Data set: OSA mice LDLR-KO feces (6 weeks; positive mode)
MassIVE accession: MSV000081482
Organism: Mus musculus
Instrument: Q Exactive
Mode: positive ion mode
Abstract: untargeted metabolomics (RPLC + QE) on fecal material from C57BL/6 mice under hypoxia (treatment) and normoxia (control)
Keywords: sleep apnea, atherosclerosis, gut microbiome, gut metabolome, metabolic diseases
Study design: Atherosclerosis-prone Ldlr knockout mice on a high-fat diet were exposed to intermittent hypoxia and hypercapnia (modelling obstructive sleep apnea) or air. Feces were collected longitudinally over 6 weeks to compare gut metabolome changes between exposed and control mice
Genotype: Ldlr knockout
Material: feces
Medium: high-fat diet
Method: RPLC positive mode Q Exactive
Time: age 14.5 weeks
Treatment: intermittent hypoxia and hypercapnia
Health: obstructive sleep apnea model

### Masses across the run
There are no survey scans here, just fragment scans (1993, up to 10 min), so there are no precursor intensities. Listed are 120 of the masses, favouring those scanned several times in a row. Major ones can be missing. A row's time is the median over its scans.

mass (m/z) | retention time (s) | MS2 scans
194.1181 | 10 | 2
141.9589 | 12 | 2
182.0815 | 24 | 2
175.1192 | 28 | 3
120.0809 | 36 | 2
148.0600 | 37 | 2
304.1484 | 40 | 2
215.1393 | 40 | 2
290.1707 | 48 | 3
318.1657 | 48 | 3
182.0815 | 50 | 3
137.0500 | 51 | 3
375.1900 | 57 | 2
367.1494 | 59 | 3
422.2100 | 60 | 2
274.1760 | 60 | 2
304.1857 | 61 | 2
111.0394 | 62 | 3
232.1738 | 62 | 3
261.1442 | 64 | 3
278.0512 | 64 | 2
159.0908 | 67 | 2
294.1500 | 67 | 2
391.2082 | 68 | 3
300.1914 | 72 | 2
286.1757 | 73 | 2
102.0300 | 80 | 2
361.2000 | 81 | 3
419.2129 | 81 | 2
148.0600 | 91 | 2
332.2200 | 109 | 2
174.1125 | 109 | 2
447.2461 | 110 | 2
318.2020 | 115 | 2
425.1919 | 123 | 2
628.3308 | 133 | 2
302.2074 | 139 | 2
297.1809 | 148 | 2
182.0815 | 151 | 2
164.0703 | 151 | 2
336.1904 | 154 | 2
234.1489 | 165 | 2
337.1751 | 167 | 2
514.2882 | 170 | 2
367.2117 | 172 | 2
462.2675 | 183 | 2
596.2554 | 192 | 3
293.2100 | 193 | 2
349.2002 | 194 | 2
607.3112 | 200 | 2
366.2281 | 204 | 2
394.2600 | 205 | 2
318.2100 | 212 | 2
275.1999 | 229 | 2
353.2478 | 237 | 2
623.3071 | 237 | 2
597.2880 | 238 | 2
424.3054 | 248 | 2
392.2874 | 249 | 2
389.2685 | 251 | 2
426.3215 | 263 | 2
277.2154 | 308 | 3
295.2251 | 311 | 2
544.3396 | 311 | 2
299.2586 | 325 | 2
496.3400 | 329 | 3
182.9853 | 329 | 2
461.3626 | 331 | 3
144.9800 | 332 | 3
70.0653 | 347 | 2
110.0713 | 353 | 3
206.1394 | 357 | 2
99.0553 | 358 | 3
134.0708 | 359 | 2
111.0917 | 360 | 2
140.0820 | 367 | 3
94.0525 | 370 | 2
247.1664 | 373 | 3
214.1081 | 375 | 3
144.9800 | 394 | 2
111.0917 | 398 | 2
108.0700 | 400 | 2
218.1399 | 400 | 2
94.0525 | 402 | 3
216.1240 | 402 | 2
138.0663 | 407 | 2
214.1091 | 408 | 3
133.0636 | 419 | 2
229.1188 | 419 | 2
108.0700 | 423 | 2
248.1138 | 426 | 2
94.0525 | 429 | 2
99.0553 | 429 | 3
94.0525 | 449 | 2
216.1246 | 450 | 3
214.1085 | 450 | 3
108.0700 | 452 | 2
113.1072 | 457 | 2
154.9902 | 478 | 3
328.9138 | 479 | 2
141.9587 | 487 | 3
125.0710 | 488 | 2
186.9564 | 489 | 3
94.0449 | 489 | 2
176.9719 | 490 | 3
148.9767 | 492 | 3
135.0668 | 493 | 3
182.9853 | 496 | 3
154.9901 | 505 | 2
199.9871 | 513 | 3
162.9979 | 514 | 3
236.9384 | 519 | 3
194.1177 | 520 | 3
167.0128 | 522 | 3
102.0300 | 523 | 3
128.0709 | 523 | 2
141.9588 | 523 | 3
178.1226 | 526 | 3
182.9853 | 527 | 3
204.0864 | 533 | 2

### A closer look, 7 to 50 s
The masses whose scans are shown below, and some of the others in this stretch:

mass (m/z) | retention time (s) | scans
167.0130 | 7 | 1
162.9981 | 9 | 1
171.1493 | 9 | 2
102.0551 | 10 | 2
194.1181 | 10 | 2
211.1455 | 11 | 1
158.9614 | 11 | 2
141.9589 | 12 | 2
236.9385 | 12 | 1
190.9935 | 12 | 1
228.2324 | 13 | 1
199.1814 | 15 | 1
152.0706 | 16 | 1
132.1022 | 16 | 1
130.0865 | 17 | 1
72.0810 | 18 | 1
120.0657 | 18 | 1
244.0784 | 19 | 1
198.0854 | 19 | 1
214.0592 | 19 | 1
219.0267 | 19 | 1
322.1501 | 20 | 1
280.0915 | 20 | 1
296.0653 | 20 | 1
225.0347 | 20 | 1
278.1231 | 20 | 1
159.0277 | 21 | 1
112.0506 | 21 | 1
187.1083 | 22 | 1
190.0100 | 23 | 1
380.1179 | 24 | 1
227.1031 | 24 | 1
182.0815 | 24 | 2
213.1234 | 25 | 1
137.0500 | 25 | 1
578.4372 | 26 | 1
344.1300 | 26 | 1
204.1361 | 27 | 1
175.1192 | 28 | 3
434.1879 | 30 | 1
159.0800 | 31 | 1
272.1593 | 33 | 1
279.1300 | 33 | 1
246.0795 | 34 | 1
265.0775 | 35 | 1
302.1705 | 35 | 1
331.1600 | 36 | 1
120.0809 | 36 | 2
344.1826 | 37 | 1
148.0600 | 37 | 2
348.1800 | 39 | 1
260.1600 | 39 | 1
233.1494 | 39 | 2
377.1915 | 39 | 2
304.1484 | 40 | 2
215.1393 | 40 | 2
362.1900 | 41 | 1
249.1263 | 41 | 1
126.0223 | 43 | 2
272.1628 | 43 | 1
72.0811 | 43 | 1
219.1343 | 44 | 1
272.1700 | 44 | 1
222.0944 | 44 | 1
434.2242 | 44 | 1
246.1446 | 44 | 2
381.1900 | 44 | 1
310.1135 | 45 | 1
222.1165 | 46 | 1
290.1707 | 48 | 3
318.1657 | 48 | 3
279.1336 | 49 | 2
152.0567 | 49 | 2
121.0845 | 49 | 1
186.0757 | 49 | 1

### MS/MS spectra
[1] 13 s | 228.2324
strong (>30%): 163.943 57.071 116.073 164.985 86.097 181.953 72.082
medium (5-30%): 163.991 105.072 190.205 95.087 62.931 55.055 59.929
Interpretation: Reads as inorganic or metal-containing ion. A better scan would help confirm this. Estimated probability 0.78.

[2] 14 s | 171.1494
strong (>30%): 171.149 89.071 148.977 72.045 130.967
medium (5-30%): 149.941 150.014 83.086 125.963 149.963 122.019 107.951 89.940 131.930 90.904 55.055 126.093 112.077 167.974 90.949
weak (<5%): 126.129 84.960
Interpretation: Tentatively 3-Cyclohexyl-1,1-dimethylurea, CN(C)C(=O)NC1CCCCC1 or a related isomer (C9H18N2O, [M+H]+).

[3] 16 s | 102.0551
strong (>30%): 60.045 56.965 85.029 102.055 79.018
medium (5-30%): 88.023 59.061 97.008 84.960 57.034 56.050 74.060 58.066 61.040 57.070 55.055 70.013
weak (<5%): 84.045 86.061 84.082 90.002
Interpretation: The ion is C4H8NO2+. May be an in-source fragment.

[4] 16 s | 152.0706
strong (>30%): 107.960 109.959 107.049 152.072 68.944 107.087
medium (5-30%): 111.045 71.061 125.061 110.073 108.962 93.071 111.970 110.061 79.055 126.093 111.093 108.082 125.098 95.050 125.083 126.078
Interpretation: C8H10NO2+; most likely C8H9NO2 as [M+H]+. No structure assigned. Some main peaks are unassigned, so the spectrum may be mixed.

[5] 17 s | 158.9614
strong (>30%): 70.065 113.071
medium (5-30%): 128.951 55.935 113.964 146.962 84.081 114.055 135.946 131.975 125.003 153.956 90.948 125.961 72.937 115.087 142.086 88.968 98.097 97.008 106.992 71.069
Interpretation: Reads as salt cluster ion. Estimated probability 0.97.

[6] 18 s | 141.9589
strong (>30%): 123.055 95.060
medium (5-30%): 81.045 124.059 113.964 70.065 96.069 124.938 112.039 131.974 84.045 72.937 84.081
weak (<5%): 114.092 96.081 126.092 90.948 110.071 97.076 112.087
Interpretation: Probably not a sample metabolite as such: iron adduct ion, FeC3H4NO2+. A better scan would help confirm this. Estimated probability 0.95.

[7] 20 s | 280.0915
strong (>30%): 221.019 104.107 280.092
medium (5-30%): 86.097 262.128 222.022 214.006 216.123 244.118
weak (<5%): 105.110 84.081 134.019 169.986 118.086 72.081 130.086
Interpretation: Likely Glycero-3-phosphocholine, C[N+](C)(C)CCOP(=O)([O-])OCC(O)CO (C8H20NO6P, [M+Na]+). Estimated probability 0.82. Class: Glycerophospholipids.
Peak formulas, by exact mass:
  280.092 = C8H20NNaO6P+ precursor
  221.019 = C5H11NaO6P+ from *CCOP(=O)([O-])OCC(O)CO
  104.107 = C5H14NO+ choline
  86.097 = C5H12N+
Ranked candidates for C8H20NO6P [M+Na]+:
  Glycero-3-phosphocholine, C[N+](C)(C)CCOP(=O)([O-])OCC(O)CO, p=82%
  not listed, p=18%

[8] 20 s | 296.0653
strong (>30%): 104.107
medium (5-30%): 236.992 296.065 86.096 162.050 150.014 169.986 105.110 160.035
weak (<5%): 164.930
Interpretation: Elutes with scan 7, and the two masses fit one molecule, C8H20NO6P, as [M+Na]+ there and [M+K]+ here. Likely Glycero-3-phosphocholine, C[N+](C)(C)CCOP(=O)([O-])OCC(O)CO (C8H20NO6P, [M+K]+). This ion alone may not settle the call. Estimated probability 0.77.
Peak formulas, by exact mass:
  296.065 = C8H20KNO6P+ precursor
  236.992 = C5H11KO6P+ from *CCOP(=O)([O-])OCC(O)CO
  104.107 = C5H14NO+ choline
  86.096 = C5H12N+

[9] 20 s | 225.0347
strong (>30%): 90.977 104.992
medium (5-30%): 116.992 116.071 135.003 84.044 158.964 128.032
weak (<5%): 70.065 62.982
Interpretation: Low-mass fragments fit 84.044 C4H6NO+.

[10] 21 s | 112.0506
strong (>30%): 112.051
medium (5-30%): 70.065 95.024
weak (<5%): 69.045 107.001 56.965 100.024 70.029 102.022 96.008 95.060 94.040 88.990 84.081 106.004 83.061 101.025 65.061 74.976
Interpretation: C4H6N3O+; most likely C4H5N3O as [M+H]+. No structure assigned.

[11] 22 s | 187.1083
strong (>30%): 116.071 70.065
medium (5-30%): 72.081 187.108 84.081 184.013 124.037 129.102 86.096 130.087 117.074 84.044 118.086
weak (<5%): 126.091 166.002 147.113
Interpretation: [M+H]+ of C8H14N2O3; probably Alanyl-proline, CC(N)C(=O)N1CCCC1C(=O)O or a near isomer. Estimated probability 0.73. Class: Carboxylic acids and derivatives.
Peak formulas, by exact mass:
  187.108 = C8H15N2O3+ precursor
  130.087 = C6H12NO2+ (loss of C2H3NO)
  129.102 = C6H13N2O+ (loss of C2H2O2)
  126.091 = C7H12NO+ (loss of CH3NO2)
  118.086 = C5H12NO2+ (loss of C3H3NO)
  116.071 = C5H10NO2+ (loss of C3H5NO)
  86.096 = C5H12N+
  84.081 = C5H10N+
  84.044 = C4H6NO+
  72.081 = C4H10N+
  70.065 = C4H8N+

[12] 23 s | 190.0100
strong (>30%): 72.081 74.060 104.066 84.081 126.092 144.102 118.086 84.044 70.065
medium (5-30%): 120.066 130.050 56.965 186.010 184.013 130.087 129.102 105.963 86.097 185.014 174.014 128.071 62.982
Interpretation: No annotation.

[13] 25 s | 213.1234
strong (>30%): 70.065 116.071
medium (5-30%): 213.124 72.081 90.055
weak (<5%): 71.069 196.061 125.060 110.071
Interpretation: Tentatively Pro-Pro, O=C(O)C1CCCN1C(=O)C1CCCN1 or a related isomer (C10H16N2O3, [M+H]+). Estimated probability 0.57. Class: Carboxylic acids and derivatives.
Peak formulas, by exact mass:
  213.124 = C10H17N2O3+ precursor
  116.071 = C5H10NO2+ (loss of C5H7NO)
  90.055 = C3H8NO2+
  72.081 = C4H10N+
  70.065 = C4H8N+

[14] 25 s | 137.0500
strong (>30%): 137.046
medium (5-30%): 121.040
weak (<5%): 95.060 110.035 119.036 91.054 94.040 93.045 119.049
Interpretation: No annotation.

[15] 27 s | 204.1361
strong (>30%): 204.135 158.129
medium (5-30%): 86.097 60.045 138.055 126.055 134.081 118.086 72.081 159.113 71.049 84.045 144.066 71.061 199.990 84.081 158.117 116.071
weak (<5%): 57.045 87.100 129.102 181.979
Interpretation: Comes out with scan 11, and the two masses fit one molecule, C8H14N2O3, as [M+H]+ there and [M+NH4]+ here. The ion is then C8H18N3O3+.
Peak formulas, by exact mass:
  204.135 = C8H18N3O3+ precursor
  159.113 = C7H15N2O2+ (loss of CH3NO)
  158.129 = C7H16N3O+ (loss of CH2O2)
  144.066 = C6H10NO3+ (loss of C2H8N2)
  134.081 = C5H12NO3+ (loss of C3H6N2)
  129.102 = C6H13N2O+ (loss of C2H5NO2)
  126.055 = C6H8NO2+
  118.086 = C5H12NO2+ (loss of C3H6N2O)
  116.071 = C5H10NO2+ (loss of C3H8N2O)
  86.097 = C5H12N+
  84.081 = C5H10N+
  84.045 = C4H6NO+
  72.081 = C4H10N+
  71.061 = C3H7N2+
  71.049 = C4H7O+
  60.045 = C2H6NO+
  57.045 = C2H5N2+

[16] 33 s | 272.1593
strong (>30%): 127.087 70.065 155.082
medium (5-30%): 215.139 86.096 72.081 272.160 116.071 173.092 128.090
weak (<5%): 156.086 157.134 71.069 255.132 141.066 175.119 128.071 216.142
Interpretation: Tentatively Gly-Pro-Val, CC(C)C(NC(=O)C1CCCN1C(=O)CN)C(=O)O or a related isomer (C12H21N3O4, [M+H]+). Estimated probability 0.67. Class: Polypeptides.
Peak formulas, by exact mass:
  272.160 = C12H22N3O4+ precursor
  255.132 = C12H19N2O4+ (loss of NH3)
  215.139 = C10H19N2O3+ (loss of C2H3NO)
  173.092 = C7H13N2O3+ (loss of C5H9NO)
  157.134 = C8H17N2O+
  155.082 = C7H11N2O2+
  141.066 = C6H9N2O2+
  127.087 = C6H11N2O+
  116.071 = C5H10NO2+
  86.096 = C5H12N+
  72.081 = C4H10N+
  70.065 = C4H8N+

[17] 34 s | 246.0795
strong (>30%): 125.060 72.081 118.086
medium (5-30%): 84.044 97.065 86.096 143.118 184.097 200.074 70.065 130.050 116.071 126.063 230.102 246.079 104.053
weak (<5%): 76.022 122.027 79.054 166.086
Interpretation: C10H16NO4S+; most likely C10H15NO4S as [M+H]+. No structure assigned. Estimated probability 0.87.
Peak formulas, by exact mass:
  246.079 = C10H16NO4S+ precursor
  200.074 = C9H14NO2S+ (loss of CH2O2)
  184.097 = C9H14NO3+ (loss of CH2OS)
  130.050 = C5H8NO3+
  125.060 = C7H9O2+
  118.086 = C5H12NO2+
  116.071 = C5H10NO2+
  104.053 = C4H10NS+
  97.065 = C6H9O+
  86.096 = C5H12N+
  84.044 = C4H6NO+
  72.081 = C4H10N+
  70.065 = C4H8N+

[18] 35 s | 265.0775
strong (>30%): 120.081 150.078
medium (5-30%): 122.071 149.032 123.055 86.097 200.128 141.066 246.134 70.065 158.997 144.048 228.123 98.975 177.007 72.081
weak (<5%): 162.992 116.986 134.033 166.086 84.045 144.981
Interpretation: [M+Na]+ of C10H14N2O5; best candidate, uncertain: Thymidine, Cc1cn(C2CC(O)C(CO)O2)c(=O)[nH]c1=O. Estimated probability 0.69.
Peak formulas, by exact mass:
  150.078 = C5H12NO4+
  149.032 = C5H6N2NaO2+
  123.055 = C6H7N2O+
  120.081 = C8H10N+
  86.097 = C5H12N+
  72.081 = C4H10N+
  70.065 = C4H8N+
Ranked candidates for C10H14N2O5 [M+Na]+:
  Thymidine, Cc1cn(C2CC(O)C(CO)O2)c(=O)[nH]c1=O, p=69%
  Cc1cn(C2OCC(O)C2CO)c(=O)nc1O, p=7%
  not listed, p=24%

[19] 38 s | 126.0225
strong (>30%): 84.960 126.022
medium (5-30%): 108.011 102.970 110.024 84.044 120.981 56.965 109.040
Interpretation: The ion is C2H8NO3S+. Some main peaks are unassigned, so the spectrum may be mixed.

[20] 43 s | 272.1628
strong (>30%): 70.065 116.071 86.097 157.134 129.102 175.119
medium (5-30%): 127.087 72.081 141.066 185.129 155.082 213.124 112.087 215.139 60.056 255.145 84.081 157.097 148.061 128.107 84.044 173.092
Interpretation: Low-mass fragments fit 116.071 C5H10NO2+, 86.097 C5H12N+, 84.081 C5H10N+, 84.044 C4H6NO+, 72.081 C4H10N+, 70.065 C4H8N+. Often a marker: 86.097 (leucine or isoleucine immonium), 70.065 (proline immonium); isomers are possible. Candidate ion formulas, none certain: C17H22NO2+, score 0.34.

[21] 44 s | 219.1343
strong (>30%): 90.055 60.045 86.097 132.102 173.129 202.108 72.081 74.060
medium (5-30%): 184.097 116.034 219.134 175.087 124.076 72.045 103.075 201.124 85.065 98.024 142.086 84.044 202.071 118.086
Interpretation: Tentatively Serylleucine, CC(C)CC(NC(=O)C(N)CO)C(=O)O or a related isomer (C9H18N2O4, [M+H]+). Estimated probability 0.63. Class: Carboxylic acids and derivatives.
Peak formulas, by exact mass:
  219.134 = C9H19N2O4+ precursor
  202.108 = C9H16NO4+ (loss of NH3)
  201.124 = C9H17N2O3+ (loss of H2O)
  184.097 = C9H14NO3+ (loss of H2O + NH3)
  173.129 = C8H17N2O2+ (loss of CH2O2)
  142.086 = C7H12NO2+ (loss of C2H7NO2)
  132.102 = C6H14NO2+ (loss of C3H5NO2)
  124.076 = C7H10NO+
  118.086 = C5H12NO2+
  116.034 = C4H6NO3+
  103.075 = C5H11O2+
  98.024 = C4H4NO2+
  90.055 = C3H8NO2+
  86.097 = C5H12N+
  85.065 = C5H9O+
  84.044 = C4H6NO+
  74.060 = C3H8NO+
  72.081 = C4H10N+
  72.045 = C3H6NO+
  60.045 = C2H6NO+
Ranked candidates for C9H18N2O4 [M+H]+:
  Serylleucine, CC(C)CC(NC(=O)C(N)CO)C(=O)O, p=20%
  Ser-Ile, CCC(C)C(NC(=O)C(N)CO)C(=O)O, p=19%
  not listed, p=61%

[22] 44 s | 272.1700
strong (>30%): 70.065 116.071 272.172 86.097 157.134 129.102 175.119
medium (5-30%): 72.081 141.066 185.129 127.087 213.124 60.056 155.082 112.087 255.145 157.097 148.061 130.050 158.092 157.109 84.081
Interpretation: C11H22N5O3+; most likely C11H21N5O3 as [M+H]+. No structure assigned. Estimated probability 0.73.
Peak formulas, by exact mass:
  272.172 = C11H22N5O3+ precursor
  255.145 = C11H19N4O3+ (loss of NH3)
  213.124 = C10H17N2O3+ (loss of CH5N3)
  185.129 = C9H17N2O2+ (loss of C2H5N3O)
  175.119 = C6H15N4O2+ (loss of C5H7NO)
  158.092 = C6H12N3O2+
  157.134 = C8H17N2O+
  157.109 = C6H13N4O+
  157.097 = C7H13N2O2+
  155.082 = C7H11N2O2+
  148.061 = C6H6N5+
  141.066 = C6H9N2O2+
  130.050 = C5H8NO3+
  129.102 = C6H13N2O+
  127.087 = C6H11N2O+
  116.071 = C5H10NO2+
  112.087 = C5H10N3+
  86.097 = C5H12N+
  84.081 = C5H10N+
  72.081 = C4H10N+
  70.065 = C4H8N+

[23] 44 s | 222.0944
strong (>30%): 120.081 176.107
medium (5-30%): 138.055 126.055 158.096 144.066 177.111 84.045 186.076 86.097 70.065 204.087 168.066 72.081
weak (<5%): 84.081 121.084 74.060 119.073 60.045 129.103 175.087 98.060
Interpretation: Low-mass fragments fit 158.096 C11H12N+, 120.081 C8H10N+, 84.045 C4H6NO+, 72.081 C4H10N+, 70.065 C4H8N+. Often a marker: 120.081 (phenylalanine immonium); isomers are possible. Candidate ion formulas, none certain: C12H16NOS+, score 0.48.

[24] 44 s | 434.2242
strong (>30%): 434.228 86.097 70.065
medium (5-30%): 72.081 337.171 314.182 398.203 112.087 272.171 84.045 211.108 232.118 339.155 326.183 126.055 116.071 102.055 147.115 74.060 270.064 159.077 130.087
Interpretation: C17H32N5O8+; most likely C17H31N5O8 as [M+H]+. No structure assigned. Estimated probability 0.87. Class: Carboxylic acids and derivatives.
Peak formulas, by exact mass:
  434.228 = C17H32N5O8+ precursor
  398.203 = C17H28N5O6+ (loss of 2 H2O)
  339.155 = C16H23N2O6+
  337.171 = C12H25N4O7+ (loss of C5H7NO)
  272.171 = C11H22N5O3+
  211.108 = C10H15N2O3+
  159.077 = C6H11N2O3+
  130.087 = C6H12NO2+
  126.055 = C6H8NO2+
  116.071 = C5H10NO2+
  112.087 = C5H10N3+
  102.055 = C4H8NO2+
  86.097 = C5H12N+
  84.045 = C4H6NO+
  74.060 = C3H8NO+
  72.081 = C4H10N+
  70.065 = C4H8N+
Ranked candidates for C17H31N5O8 [M+H]+:
  N=C(N)NCCCC(NCC(=O)C(O)C(O)C(O)CO)C(=O)N1CCCC1C(=O)O (in silico), p=15%
  not listed, p=85%

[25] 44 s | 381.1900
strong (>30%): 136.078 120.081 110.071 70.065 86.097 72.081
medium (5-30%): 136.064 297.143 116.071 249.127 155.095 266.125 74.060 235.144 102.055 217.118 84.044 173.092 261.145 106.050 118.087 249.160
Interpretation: C15H29N2O9+; most likely C15H28N2O9 as [M+H]+. No structure assigned. A better scan would help confirm this. Estimated probability 0.78.
Peak formulas, by exact mass:
  297.143 = C14H21N2O5+
  266.125 = C10H20NO7+
  261.145 = C11H21N2O5+
  249.160 = C14H21N2O2+
  235.144 = C13H19N2O2+
  217.118 = C9H17N2O4+
  173.092 = C7H13N2O3+
  120.081 = C8H10N+
  118.087 = C5H12NO2+
  116.071 = C5H10NO2+
  106.050 = C3H8NO3+
  102.055 = C4H8NO2+
  86.097 = C5H12N+
  84.044 = C4H6NO+
  74.060 = C3H8NO+
  72.081 = C4H10N+
  70.065 = C4H8N+

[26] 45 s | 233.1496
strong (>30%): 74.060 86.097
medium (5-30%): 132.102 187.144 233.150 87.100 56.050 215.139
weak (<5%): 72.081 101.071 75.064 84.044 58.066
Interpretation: C10H21N2O4+; most likely C10H20N2O4 as [M+H]+. No structure assigned. Estimated probability 0.98. Class: Carboxylic acids and derivatives.
Peak formulas, by exact mass:
  233.150 = C10H21N2O4+ precursor
  215.139 = C10H19N2O3+ (loss of H2O)
  187.144 = C9H19N2O2+ (loss of CH2O2)
  132.102 = C6H14NO2+
  101.071 = C4H9N2O+
  86.097 = C5H12N+
  74.060 = C3H8NO+
  72.081 = C4H10N+
  56.050 = C3H6N+

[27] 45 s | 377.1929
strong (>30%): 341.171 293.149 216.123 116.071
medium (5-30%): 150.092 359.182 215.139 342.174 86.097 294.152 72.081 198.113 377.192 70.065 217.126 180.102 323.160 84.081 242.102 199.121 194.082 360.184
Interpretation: C16H29N2O8+; most likely C16H28N2O8 as [M+H]+. No structure assigned. Estimated probability 0.89. Class: Carboxylic acids and derivatives.
Peak formulas, by exact mass:
  377.192 = C16H29N2O8+ precursor
  359.182 = C16H27N2O7+ (loss of H2O)
  341.171 = C16H25N2O6+ (loss of 2 H2O)
  323.160 = C16H23N2O5+ (loss of 3 H2O)
  293.149 = C15H21N2O4+
  242.102 = C11H16NO5+
  216.123 = C10H18NO4+
  215.139 = C10H19N2O3+
  198.113 = C10H16NO3+
  194.082 = C10H12NO3+
  180.102 = C10H14NO2+
  150.092 = C9H12NO+
  116.071 = C5H10NO2+
  86.097 = C5H12N+
  84.081 = C5H10N+
  72.081 = C4H10N+
  70.065 = C4H8N+
Ranked candidates for C16H28N2O8 [M+H]+:
  CC(C)C(NCC(=O)C(O)C(O)C(O)CO)C(=O)N1CCCC1C(=O)O (in silico), p=9%
  CC(C)C(NCC1(O)OC(CO)C(O)C1O)C(=O)N1CCCC1C(=O)O (in silico), p=5%
  not listed, p=86%

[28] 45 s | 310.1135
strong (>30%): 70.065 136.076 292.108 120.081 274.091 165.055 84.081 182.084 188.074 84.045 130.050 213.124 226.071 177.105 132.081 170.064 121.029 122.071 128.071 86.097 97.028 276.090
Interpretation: Ion formula probably C11H20NO9+. Estimated probability 0.50.
Peak formulas, by exact mass:
  274.091 = C11H16NO7+ (loss of 2 H2O)
  226.071 = C10H12NO5+
  165.055 = C9H9O3+
  136.076 = C8H10NO+
  132.081 = C9H10N+
  130.050 = C5H8NO3+
  128.071 = C6H10NO2+
  121.029 = C7H5O2+
  120.081 = C8H10N+
  97.028 = C5H5O2+
  86.097 = C5H12N+
  84.081 = C5H10N+
  84.045 = C4H6NO+
  70.065 = C4H8N+
Ranked candidates for C11H19NO9 [M+H]+:
  O=C(O)CCC(NCC(=O)C(O)C(O)C(O)CO)C(=O)O, p=10%
  not listed, p=90%

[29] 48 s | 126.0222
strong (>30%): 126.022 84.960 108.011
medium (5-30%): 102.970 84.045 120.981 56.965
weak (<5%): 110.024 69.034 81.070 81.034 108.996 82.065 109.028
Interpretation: The ion is C2H8NO3S+.

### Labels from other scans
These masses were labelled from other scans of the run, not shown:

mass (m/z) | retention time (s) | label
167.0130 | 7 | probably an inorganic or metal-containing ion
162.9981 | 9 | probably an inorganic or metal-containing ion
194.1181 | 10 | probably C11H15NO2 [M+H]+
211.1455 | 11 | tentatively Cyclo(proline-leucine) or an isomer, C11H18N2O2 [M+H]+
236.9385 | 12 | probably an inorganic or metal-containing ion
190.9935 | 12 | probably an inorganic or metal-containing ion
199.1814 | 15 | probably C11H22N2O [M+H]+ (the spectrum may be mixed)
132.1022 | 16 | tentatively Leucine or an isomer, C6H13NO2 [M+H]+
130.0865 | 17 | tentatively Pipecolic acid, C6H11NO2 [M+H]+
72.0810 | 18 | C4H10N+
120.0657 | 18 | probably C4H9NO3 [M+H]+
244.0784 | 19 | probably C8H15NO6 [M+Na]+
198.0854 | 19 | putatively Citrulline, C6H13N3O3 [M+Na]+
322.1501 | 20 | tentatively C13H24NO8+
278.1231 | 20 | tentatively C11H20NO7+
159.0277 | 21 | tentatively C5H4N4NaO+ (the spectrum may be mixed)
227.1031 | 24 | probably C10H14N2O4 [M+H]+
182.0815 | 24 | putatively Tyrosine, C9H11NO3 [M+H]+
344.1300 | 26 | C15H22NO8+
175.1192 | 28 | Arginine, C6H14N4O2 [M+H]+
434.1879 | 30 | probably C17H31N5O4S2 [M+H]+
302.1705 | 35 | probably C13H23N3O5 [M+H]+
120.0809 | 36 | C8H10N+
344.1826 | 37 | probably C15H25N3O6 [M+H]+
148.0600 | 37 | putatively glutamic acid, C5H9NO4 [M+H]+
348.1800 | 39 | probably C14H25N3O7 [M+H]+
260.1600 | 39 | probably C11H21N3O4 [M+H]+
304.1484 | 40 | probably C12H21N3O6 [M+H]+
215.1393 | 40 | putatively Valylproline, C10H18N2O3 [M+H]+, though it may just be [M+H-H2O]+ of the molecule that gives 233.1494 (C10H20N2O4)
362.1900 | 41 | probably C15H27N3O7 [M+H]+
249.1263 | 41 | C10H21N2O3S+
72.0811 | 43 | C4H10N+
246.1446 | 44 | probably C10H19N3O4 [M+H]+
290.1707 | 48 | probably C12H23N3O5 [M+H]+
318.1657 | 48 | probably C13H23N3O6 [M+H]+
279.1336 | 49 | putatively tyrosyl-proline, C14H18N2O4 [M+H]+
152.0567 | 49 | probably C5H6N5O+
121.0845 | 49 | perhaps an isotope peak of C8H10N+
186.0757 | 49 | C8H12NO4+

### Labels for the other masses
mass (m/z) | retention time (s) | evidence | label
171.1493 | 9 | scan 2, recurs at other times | tentatively 3-Cyclohexyl-1,1-dimethylurea or an isomer, C9H18N2O [M+H]+ (perhaps background, or a peak's tail)
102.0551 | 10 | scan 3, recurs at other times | probably C4H8NO2+ (perhaps background, or a peak's tail)
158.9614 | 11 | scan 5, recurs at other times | probably a salt cluster ion (perhaps background, or a peak's tail)
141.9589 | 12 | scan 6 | probably an iron adduct ion
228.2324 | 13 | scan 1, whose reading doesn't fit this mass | unlabelled
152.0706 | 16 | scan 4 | probably C8H9NO2 [M+H]+ (the spectrum may be mixed)
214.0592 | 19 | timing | probably [M+K]+ of the molecule that gives 198.0854 (putatively Citrulline)
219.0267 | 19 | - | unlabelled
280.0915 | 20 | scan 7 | likely Glycero-3-phosphocholine, C8H20NO6P [M+Na]+
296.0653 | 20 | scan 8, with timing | probably [M+K]+ of the molecule that gives 280.0915 (likely Glycero-3-phosphocholine)
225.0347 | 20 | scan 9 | unlabelled
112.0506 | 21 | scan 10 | probably C4H5N3O [M+H]+
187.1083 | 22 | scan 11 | likely Alanyl-proline or an isomer, C8H14N2O3 [M+H]+
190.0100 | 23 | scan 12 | unlabelled
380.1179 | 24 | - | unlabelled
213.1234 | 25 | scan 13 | tentatively Pro-Pro or an isomer, C10H16N2O3 [M+H]+
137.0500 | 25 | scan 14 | unlabelled
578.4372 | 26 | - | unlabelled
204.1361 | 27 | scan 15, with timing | probably [M+NH4]+ of the molecule that gives 187.1083 (likely Alanyl-proline or an isomer)
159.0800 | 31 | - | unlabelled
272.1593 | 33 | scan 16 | tentatively Gly-Pro-Val or an isomer, C12H21N3O4 [M+H]+
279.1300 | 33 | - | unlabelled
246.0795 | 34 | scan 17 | probably C10H15NO4S [M+H]+
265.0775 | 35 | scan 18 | tentatively Thymidine, C10H14N2O5 [M+Na]+
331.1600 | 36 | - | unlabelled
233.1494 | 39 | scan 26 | probably C10H20N2O4 [M+H]+
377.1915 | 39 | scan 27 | probably C16H28N2O8 [M+H]+
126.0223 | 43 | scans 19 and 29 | probably C2H8NO3S+ (the spectrum may be mixed)
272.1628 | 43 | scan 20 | unlabelled
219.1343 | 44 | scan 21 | tentatively Serylleucine or an isomer, C9H18N2O4 [M+H]+
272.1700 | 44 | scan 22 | probably C11H21N5O3 [M+H]+
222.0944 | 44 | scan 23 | unlabelled
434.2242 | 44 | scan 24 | probably C17H31N5O8 [M+H]+
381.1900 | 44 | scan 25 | probably C15H28N2O9 [M+H]+
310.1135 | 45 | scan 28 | tentatively C11H20NO9+
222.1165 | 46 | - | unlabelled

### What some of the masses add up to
- At 19 s, 2 masses probably come from one molecule, putatively Citrulline (C6H13N3O3): 198.0854 [M+Na]+ and 214.0592 [M+K]+.
- At 20 s, 2 masses probably come from one molecule, likely Glycero-3-phosphocholine (C8H20NO6P): 280.0915 [M+Na]+ and 296.0653 [M+K]+.
- At 22 s, 2 masses probably come from one molecule, likely Alanyl-proline or an isomer (C8H14N2O3): 187.1083 [M+H]+ and 204.1361 [M+NH4]+.